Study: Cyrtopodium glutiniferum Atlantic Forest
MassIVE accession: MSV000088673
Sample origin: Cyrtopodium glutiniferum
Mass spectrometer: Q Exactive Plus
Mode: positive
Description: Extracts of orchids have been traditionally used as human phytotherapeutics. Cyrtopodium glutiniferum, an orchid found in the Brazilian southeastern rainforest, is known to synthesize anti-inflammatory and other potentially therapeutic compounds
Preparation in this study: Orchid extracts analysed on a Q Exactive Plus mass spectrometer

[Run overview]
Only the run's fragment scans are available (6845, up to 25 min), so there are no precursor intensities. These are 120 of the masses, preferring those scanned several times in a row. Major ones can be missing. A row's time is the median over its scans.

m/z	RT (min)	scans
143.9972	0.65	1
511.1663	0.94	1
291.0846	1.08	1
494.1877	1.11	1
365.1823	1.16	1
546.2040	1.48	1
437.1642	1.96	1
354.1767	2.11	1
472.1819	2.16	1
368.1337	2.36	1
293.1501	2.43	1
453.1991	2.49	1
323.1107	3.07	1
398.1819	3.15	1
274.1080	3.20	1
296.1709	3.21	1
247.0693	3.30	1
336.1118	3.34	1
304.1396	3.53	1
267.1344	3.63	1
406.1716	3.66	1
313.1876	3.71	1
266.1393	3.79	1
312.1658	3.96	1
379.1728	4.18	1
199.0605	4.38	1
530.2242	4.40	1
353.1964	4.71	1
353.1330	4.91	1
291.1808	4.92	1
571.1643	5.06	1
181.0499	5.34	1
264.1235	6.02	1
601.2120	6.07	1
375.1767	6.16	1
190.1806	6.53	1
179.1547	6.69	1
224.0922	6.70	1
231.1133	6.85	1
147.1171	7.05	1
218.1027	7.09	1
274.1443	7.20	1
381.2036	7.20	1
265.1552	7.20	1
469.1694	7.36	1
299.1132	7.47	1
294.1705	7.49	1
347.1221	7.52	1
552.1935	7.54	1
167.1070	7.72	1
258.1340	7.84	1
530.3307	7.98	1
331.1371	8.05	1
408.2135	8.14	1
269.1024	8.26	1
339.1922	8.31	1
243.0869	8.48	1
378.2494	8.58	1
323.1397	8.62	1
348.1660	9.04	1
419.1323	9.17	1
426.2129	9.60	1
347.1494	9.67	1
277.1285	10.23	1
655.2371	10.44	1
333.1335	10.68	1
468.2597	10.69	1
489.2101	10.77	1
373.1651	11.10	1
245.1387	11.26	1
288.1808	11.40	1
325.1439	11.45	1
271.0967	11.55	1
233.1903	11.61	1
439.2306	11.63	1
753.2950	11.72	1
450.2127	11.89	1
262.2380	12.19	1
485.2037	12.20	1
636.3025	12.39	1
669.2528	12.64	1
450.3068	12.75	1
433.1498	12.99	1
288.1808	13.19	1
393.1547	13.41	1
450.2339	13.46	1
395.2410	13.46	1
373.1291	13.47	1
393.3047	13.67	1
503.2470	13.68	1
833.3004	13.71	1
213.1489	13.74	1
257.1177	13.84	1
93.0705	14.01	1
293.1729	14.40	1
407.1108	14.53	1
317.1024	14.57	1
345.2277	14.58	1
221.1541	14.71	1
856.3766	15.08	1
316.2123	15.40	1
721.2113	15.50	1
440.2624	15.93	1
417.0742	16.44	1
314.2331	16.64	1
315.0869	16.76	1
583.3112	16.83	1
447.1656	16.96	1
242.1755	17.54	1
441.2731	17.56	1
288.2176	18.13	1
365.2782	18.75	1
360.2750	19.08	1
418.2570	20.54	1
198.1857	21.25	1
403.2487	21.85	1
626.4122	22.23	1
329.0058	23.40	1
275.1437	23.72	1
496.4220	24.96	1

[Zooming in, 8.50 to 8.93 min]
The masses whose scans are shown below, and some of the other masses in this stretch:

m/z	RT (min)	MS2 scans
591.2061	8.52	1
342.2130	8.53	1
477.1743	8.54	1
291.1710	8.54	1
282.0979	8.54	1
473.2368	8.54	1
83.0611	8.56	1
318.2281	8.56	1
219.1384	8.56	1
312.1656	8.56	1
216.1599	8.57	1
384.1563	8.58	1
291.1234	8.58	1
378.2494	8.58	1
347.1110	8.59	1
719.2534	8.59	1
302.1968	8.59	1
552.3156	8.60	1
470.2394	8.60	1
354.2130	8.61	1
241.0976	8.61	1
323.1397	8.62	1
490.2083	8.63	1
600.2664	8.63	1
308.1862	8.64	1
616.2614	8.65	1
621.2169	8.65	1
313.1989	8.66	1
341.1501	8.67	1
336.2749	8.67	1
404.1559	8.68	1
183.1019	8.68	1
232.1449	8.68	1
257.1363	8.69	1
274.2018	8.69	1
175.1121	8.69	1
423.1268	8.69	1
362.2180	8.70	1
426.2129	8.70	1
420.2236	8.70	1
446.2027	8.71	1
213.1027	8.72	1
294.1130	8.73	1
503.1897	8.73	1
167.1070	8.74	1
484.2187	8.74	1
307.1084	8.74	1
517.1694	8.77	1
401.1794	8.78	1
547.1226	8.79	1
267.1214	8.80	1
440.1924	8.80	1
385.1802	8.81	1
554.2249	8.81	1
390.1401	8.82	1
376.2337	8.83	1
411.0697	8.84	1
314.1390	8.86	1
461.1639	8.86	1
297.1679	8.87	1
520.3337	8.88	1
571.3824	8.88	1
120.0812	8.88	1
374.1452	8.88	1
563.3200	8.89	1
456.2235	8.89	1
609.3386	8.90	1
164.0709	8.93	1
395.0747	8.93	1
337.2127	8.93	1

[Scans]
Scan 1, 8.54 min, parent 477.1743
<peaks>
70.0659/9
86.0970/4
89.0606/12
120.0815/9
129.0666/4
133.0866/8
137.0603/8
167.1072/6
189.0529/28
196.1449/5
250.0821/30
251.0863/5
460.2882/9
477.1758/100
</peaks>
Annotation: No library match. No confident formula. Small ions: 133.0866 C6H13O3+, 120.0815 C8H10N+, 89.0606 C4H9O2+, 86.0970 C5H12N+, 70.0659 C4H8N+. Commonly read as 133.0866 (polyethylene glycol unit), 120.0815 (phenylalanine immonium), 89.0606 (polyethylene glycol unit), though other structures fit.

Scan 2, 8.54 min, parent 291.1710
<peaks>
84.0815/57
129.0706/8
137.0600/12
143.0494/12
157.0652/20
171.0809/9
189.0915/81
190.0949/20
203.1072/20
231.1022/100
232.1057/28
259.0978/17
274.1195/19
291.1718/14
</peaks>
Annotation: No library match. Candidate ion formulas, none certain: C16H23N2O3+ 0.49. Small ions: 171.0809 C12H11O+, 157.0652 C11H9O+, 143.0494 C10H7O+, 129.0706 C10H9+, 84.0815 C5H10N+. Commonly read as 84.0815 (lysine or pipecolate immonium), though other structures fit.

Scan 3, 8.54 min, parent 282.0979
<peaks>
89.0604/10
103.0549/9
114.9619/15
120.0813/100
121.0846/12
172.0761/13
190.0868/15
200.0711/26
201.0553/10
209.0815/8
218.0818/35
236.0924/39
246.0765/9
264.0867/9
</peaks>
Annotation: Ion C13H16NO6+, likely [M+H]+ of C13H15NO6; structure open. Confidence 0.96.
Candidates for C13H15NO6 [M+H]+, with the chance of each: O=C(O)CC(O)C(=O)NC(Cc1ccccc1)C(=O)O (in silico), p=0.15; O=C(CC(O)C(=O)O)NC(Cc1ccccc1)C(=O)O (in silico), p=0.07; something else, p=0.78

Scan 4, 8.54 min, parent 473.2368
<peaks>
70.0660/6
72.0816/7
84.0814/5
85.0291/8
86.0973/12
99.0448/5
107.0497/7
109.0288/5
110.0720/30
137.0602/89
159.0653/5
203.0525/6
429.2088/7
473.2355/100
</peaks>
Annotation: Tentative composition C19H33N6O8+. The call may need more than this one scan. Confidence 0.70.

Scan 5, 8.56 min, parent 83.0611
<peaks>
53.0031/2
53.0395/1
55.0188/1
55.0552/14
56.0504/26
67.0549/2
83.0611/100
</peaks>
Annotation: Tentative composition C4H7N2+. Confidence 0.83.
Candidates for C4H6N2 [M+H]+, with the chance of each: Fomepizole, Cc1cn[nH]c1, p=0.09; 4-methylimidazole, Cc1cnc[nH]1, p=0.07; 1-Methylimidazole, Cn1ccnc1, p=0.05; 2-Methylimidazole, Cc1ncc[nH]1, p=0.04; something else, p=0.75

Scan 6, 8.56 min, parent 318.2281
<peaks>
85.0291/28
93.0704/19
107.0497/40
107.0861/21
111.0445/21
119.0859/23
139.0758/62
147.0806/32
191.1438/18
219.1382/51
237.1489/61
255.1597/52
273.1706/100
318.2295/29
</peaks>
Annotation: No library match. No confident formula. Mass differences fit C2H7N to 273.1706. Small ions: 111.0445 C6H7O2+, 107.0861 C8H11+, 107.0497 C7H7O+, 93.0704 C7H9+, 85.0291 C4H5O2+.

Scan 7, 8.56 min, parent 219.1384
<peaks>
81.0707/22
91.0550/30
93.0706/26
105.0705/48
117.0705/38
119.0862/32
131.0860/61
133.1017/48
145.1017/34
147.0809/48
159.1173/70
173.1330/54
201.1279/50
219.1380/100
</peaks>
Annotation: Ion formula C14H19O2+; adduct and structure open. Confidence 1.00.

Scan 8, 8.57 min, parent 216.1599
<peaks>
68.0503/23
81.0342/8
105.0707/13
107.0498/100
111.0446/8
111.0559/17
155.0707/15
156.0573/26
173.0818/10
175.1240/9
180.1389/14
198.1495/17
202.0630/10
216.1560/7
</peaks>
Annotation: Ion C11H22NO3+, likely [M+H]+ of C11H21NO3; structure open. Confidence 0.91.

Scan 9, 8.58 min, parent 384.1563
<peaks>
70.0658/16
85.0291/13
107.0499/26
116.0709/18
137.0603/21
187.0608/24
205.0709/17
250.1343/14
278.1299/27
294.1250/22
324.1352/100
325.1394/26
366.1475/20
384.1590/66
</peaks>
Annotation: Fragment formulas: 324.1352 C18H18N3O3+, 278.1299 C17H16N3O+, 187.0608 C8H11O5+, 107.0499 C7H7O+. Tentative composition C20H22N3O5+. Confidence 0.79.

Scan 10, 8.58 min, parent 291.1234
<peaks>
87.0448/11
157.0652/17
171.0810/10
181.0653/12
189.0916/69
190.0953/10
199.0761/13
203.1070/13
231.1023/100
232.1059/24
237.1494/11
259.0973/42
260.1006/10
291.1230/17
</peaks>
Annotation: Ion C16H19O5+, likely [M+H]+ of C16H18O5; structure open. Confidence 0.87.

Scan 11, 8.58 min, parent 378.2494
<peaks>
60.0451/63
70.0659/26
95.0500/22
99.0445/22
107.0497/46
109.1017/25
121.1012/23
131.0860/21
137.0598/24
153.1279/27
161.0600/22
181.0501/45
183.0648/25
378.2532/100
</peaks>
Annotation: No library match. No confident formula. Small ions: 153.1279 C10H17O+, 109.1017 C8H13+, 107.0497 C7H7O+, 70.0659 C4H8N+, 60.0451 C2H6NO+. Commonly read as 70.0659 (proline immonium), though other structures fit.

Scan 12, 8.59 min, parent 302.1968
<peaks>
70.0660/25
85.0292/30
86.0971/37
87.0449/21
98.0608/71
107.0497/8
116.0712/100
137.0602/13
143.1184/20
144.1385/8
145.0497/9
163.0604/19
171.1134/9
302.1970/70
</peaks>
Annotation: Ion C15H28NO5+, likely [M+H]+ of C15H27NO5; structure open. Confidence 0.89.

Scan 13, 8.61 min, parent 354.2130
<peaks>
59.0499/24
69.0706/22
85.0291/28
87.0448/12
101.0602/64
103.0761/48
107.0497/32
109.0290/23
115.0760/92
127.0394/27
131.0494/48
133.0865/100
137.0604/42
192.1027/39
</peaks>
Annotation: Fragment formulas: 137.0604 C8H9O2+, 133.0865 C6H13O3+, 131.0494 C9H7O+, 115.0760 C6H11O2+, 103.0761 C5H11O2+, 101.0602 C5H9O2+. Tentative composition C15H32NO8+. Confidence 0.58.
Candidates for C15H28O8 [M+NH4]+, with the chance of each: CCOC1OC(COC(=O)CCCCCO)C(OC)C(O)C1O, p=0.07; O=C(O)CCCCCCCCOC1OC(CO)C(O)C(O)C1O (in silico), p=0.03; something else, p=0.90

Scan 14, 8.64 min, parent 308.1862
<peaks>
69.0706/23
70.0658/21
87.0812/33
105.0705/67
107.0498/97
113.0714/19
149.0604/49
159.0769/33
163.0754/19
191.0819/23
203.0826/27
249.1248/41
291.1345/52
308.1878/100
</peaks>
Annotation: Tentative composition C17H26NO4+. Confidence 0.77.

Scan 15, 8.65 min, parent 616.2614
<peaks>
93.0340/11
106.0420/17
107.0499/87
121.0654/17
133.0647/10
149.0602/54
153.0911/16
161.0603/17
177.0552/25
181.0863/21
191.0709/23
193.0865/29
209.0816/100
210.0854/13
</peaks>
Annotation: Assigned ions: 209.0816 C11H13O4+, 193.0865 C11H13O3+, 191.0709 C11H11O3+, 177.0552 C10H9O3+, 149.0602 C9H9O2+, 107.0499 C7H7O+. [M+NH4]+ of C28H38O14; a weak lead is COc1cc(C=CCO)cc(OC)c1OC(CO)C(O)c1cc(OC)c(OC2OC(CO)C(O)C(O)C2O)c(OC)c1 or something close to it. Confidence 0.51.

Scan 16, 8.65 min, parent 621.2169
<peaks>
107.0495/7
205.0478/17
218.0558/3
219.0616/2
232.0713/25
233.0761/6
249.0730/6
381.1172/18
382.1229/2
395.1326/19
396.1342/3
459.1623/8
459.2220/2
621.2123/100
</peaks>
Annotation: Appears at about the same time as scan 15, and the two masses fit one molecule, C28H38O14, as [M+NH4]+ there and [M+Na]+ here. Going by this scan only: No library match. No confident formula. Small ions: 107.0495 C7H7O+.

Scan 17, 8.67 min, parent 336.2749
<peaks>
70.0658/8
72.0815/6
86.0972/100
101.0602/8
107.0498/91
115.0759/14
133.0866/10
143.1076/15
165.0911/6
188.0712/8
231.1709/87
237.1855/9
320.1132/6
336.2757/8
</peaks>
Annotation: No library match. No confident formula. Small ions: 133.0866 C6H13O3+, 115.0759 C6H11O2+, 107.0498 C7H7O+, 101.0602 C5H9O2+, 86.0972 C5H12N+. Commonly read as 86.0972 (leucine or isoleucine immonium), though other structures fit.

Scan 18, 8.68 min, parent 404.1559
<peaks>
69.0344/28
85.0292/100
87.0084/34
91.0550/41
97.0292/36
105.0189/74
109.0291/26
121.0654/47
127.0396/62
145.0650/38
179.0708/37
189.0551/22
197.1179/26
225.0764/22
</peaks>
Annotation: [M+NH4]+ of C17H22O10; a weak lead is O=C(O)CC(=O)OCC1OC(OCCc2ccc(O)cc2)C(O)C(O)C1O or something close to it. Confidence 0.50.
Candidates for C17H22O10 [M+NH4]+, with the chance of each: O=C(O)CC(=O)OCC1OC(OCCc2ccc(O)cc2)C(O)C(O)C1O, p=0.23; O=C(O)CC(=O)OCC1OC(Oc2ccc(CCO)cc2)C(O)C(O)C1O (in silico), p=0.04; something else, p=0.73

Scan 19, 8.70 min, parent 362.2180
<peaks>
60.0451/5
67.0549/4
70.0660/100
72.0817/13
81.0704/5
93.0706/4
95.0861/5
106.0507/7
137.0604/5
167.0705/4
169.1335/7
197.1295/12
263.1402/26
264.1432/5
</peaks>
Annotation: Tentative composition C17H32NO7+. The call may need more than this one scan. Confidence 0.61.

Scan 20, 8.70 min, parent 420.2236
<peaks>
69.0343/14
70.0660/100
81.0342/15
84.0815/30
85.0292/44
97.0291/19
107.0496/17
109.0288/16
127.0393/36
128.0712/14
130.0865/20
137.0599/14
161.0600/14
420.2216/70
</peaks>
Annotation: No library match. No confident formula. Small ions: 130.0865 C6H12NO2+, 127.0393 C6H7O3+, 85.0292 C4H5O2+, 84.0815 C5H10N+, 70.0660 C4H8N+. Commonly read as 84.0815 (lysine or pipecolate immonium), 70.0660 (proline immonium), though other structures fit.

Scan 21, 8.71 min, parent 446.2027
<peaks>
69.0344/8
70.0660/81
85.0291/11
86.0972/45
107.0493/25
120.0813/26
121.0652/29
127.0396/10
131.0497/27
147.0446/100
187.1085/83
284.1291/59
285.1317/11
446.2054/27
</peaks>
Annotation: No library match. No confident formula. Small ions: 121.0652 C8H9O+, 120.0813 C8H10N+, 107.0493 C7H7O+, 86.0972 C5H12N+, 70.0660 C4H8N+. Commonly read as 120.0813 (phenylalanine immonium), 86.0972 (leucine or isoleucine immonium), 70.0660 (proline immonium), though other structures fit.

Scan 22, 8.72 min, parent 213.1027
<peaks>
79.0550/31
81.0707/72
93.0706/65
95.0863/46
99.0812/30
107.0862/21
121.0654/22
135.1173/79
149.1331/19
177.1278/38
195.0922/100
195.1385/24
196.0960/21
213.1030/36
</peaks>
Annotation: Fragment formulas: 195.0922 C13H11N2+, 93.0706 C7H9+, 81.0707 C6H9+, 79.0550 C6H7+. Ion C13H13N2O+, likely [M+H]+ of C13H12N2O; structure open. Confidence 0.83.
Candidates for C13H12N2O [M+H]+, with the chance of each: Cordysinin C, CC(O)c1nccc2c1[nH]c1ccccc12, p=0.10; 1-(9H-pyrido[3,4-b]indol-3-yl)ethanol, CC(O)c1cc2c(cn1)[nH]c1ccccc12, p=0.07; something else, p=0.83

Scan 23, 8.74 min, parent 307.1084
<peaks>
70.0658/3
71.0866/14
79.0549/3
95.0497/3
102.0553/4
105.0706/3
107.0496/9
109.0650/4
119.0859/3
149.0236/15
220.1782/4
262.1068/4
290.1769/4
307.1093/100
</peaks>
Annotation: Tentative composition C18H15N2O3+. Confidence 0.58.

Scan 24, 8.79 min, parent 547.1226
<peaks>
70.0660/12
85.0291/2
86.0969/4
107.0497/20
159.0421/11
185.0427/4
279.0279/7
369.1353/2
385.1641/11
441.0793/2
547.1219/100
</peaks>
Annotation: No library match. No confident formula. Small ions: 107.0497 C7H7O+, 86.0969 C5H12N+, 85.0291 C4H5O2+, 70.0660 C4H8N+. Commonly read as 86.0969 (leucine or isoleucine immonium), 70.0660 (proline immonium), though other structures fit.

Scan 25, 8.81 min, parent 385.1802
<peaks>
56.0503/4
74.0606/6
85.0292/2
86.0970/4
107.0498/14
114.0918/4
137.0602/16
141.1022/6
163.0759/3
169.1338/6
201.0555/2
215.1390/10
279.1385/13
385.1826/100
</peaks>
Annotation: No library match. Candidate ion formulas, none certain: C18H29N2O5S+ 0.09. Small ions: 114.0918 C6H12NO+, 107.0498 C7H7O+, 86.0970 C5H12N+, 74.0606 C3H8NO+, 56.0503 C3H6N+. Commonly read as 86.0970 (leucine or isoleucine immonium), though other structures fit.

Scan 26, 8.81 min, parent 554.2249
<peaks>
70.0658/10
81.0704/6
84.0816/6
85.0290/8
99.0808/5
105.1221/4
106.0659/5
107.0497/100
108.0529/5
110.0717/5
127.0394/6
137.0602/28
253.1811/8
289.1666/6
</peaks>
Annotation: Tentative composition C26H36NO12+. A better scan would help confirm this. Confidence 0.72.

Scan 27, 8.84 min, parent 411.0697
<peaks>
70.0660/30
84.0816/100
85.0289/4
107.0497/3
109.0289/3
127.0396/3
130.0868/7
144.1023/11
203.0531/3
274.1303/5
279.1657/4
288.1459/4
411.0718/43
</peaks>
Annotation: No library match. No confident formula. Small ions: 144.1023 C7H14NO2+, 130.0868 C6H12NO2+, 84.0816 C5H10N+, 70.0660 C4H8N+. Commonly read as 84.0816 (lysine or pipecolate immonium), 70.0660 (proline immonium), though other structures fit.

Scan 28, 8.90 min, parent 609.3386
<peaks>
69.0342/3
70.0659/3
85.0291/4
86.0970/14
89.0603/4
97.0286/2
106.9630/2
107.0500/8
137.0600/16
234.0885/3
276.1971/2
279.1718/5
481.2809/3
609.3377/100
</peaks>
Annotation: Ion C27H50KN6O7+, likely [M+K]+ of C27H50N6O7; structure open. Another ion of the same compound would help confirm this. Confidence 0.88.

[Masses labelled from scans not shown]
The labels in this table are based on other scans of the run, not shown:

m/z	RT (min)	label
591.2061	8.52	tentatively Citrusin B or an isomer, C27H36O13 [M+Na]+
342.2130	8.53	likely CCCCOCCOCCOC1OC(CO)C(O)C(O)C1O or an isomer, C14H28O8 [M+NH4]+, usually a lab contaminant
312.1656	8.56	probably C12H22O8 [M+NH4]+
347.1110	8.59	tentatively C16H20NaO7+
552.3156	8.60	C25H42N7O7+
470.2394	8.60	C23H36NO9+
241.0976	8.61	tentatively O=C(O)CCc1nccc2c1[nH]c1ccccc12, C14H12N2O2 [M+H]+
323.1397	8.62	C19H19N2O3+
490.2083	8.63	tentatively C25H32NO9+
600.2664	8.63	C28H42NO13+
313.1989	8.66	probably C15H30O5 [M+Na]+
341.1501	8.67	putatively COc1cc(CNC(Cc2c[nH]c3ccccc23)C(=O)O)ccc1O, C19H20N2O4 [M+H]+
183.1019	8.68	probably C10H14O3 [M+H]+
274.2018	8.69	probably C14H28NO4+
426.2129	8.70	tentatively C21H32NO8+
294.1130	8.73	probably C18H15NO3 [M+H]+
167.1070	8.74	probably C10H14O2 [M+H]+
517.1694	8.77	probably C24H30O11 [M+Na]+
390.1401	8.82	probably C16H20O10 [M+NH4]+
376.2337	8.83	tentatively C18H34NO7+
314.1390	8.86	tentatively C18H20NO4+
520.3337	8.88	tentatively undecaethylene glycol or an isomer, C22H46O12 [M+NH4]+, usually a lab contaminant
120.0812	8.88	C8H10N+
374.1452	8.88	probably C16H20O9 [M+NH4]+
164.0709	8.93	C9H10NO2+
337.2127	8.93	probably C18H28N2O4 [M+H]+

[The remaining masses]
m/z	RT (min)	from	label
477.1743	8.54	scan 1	not assigned
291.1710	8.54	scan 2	not assigned
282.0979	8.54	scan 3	probably C13H15NO6 [M+H]+
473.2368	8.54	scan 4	tentatively C19H33N6O8+
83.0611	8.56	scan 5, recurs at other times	tentatively C4H7N2+ (perhaps background, or a peak's tail)
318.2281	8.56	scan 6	not assigned
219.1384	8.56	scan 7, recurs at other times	C14H19O2+ (perhaps background, or a peak's tail)
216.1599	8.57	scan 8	probably C11H21NO3 [M+H]+
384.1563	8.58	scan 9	tentatively C20H22N3O5+
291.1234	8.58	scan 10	probably C16H18O5 [M+H]+
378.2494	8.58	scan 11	not assigned
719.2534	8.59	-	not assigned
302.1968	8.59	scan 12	probably C15H27NO5 [M+H]+
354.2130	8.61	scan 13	tentatively C15H32NO8+
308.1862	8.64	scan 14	tentatively C17H26NO4+
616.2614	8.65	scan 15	tentatively COc1cc(C=CCO)cc(OC)c1OC(CO)C(O)c1cc(OC)c(OC2OC(CO)C(O)C(O)C2O)c(OC)c1 or an isomer, C28H38O14 [M+NH4]+
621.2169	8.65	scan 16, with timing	probably [M+Na]+ of the molecule that gives 616.2614 (C28H38O14)
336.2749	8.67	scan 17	not assigned
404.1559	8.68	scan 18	tentatively O=C(O)CC(=O)OCC1OC(OCCc2ccc(O)cc2)C(O)C(O)C1O or an isomer, C17H22O10 [M+NH4]+
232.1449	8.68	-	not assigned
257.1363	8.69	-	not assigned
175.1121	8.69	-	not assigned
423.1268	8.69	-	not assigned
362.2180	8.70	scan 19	tentatively C17H32NO7+
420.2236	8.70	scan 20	not assigned
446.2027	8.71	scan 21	not assigned
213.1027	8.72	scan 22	probably C13H12N2O [M+H]+
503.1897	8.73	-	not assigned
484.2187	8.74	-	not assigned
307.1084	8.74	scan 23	tentatively C18H15N2O3+
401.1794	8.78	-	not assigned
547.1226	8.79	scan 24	not assigned
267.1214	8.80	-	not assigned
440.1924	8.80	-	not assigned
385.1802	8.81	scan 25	not assigned
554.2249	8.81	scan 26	tentatively C26H36NO12+
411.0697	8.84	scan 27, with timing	probably [M+K]+ of the molecule that gives 390.1401 (C16H20O10)
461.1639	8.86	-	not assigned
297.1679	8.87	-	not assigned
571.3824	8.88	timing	probably [M+H]+ of the molecule that gives 609.3386 (C27H50N6O7)
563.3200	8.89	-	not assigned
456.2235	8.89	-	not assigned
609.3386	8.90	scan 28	probably C27H50N6O7 [M+K]+
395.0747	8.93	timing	probably [M+K]+ of the molecule that gives 374.1452 (C16H20O9)

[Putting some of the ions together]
- At 8.65 min, 2 masses probably come from one molecule, tentatively COc1cc(C=CCO)cc(OC)c1OC(CO)C(O)c1cc(OC)c(OC2OC(CO)C(O)C(O)C2O)c(OC)c1 or an isomer (C28H38O14): 616.2614 [M+NH4]+ and 621.2169 [M+Na]+.
- At 8.82 min, 2 masses probably come from one molecule, C16H20O10: 390.1401 [M+NH4]+ and 411.0697 [M+K]+.
- At 8.88 min, 2 masses probably come from one molecule, C16H20O9: 374.1452 [M+NH4]+ and 395.0747 [M+K]+.
- At 8.90 min, 2 masses probably come from one molecule, C27H50N6O7: 609.3386 [M+K]+ and 571.3824 [M+H]+.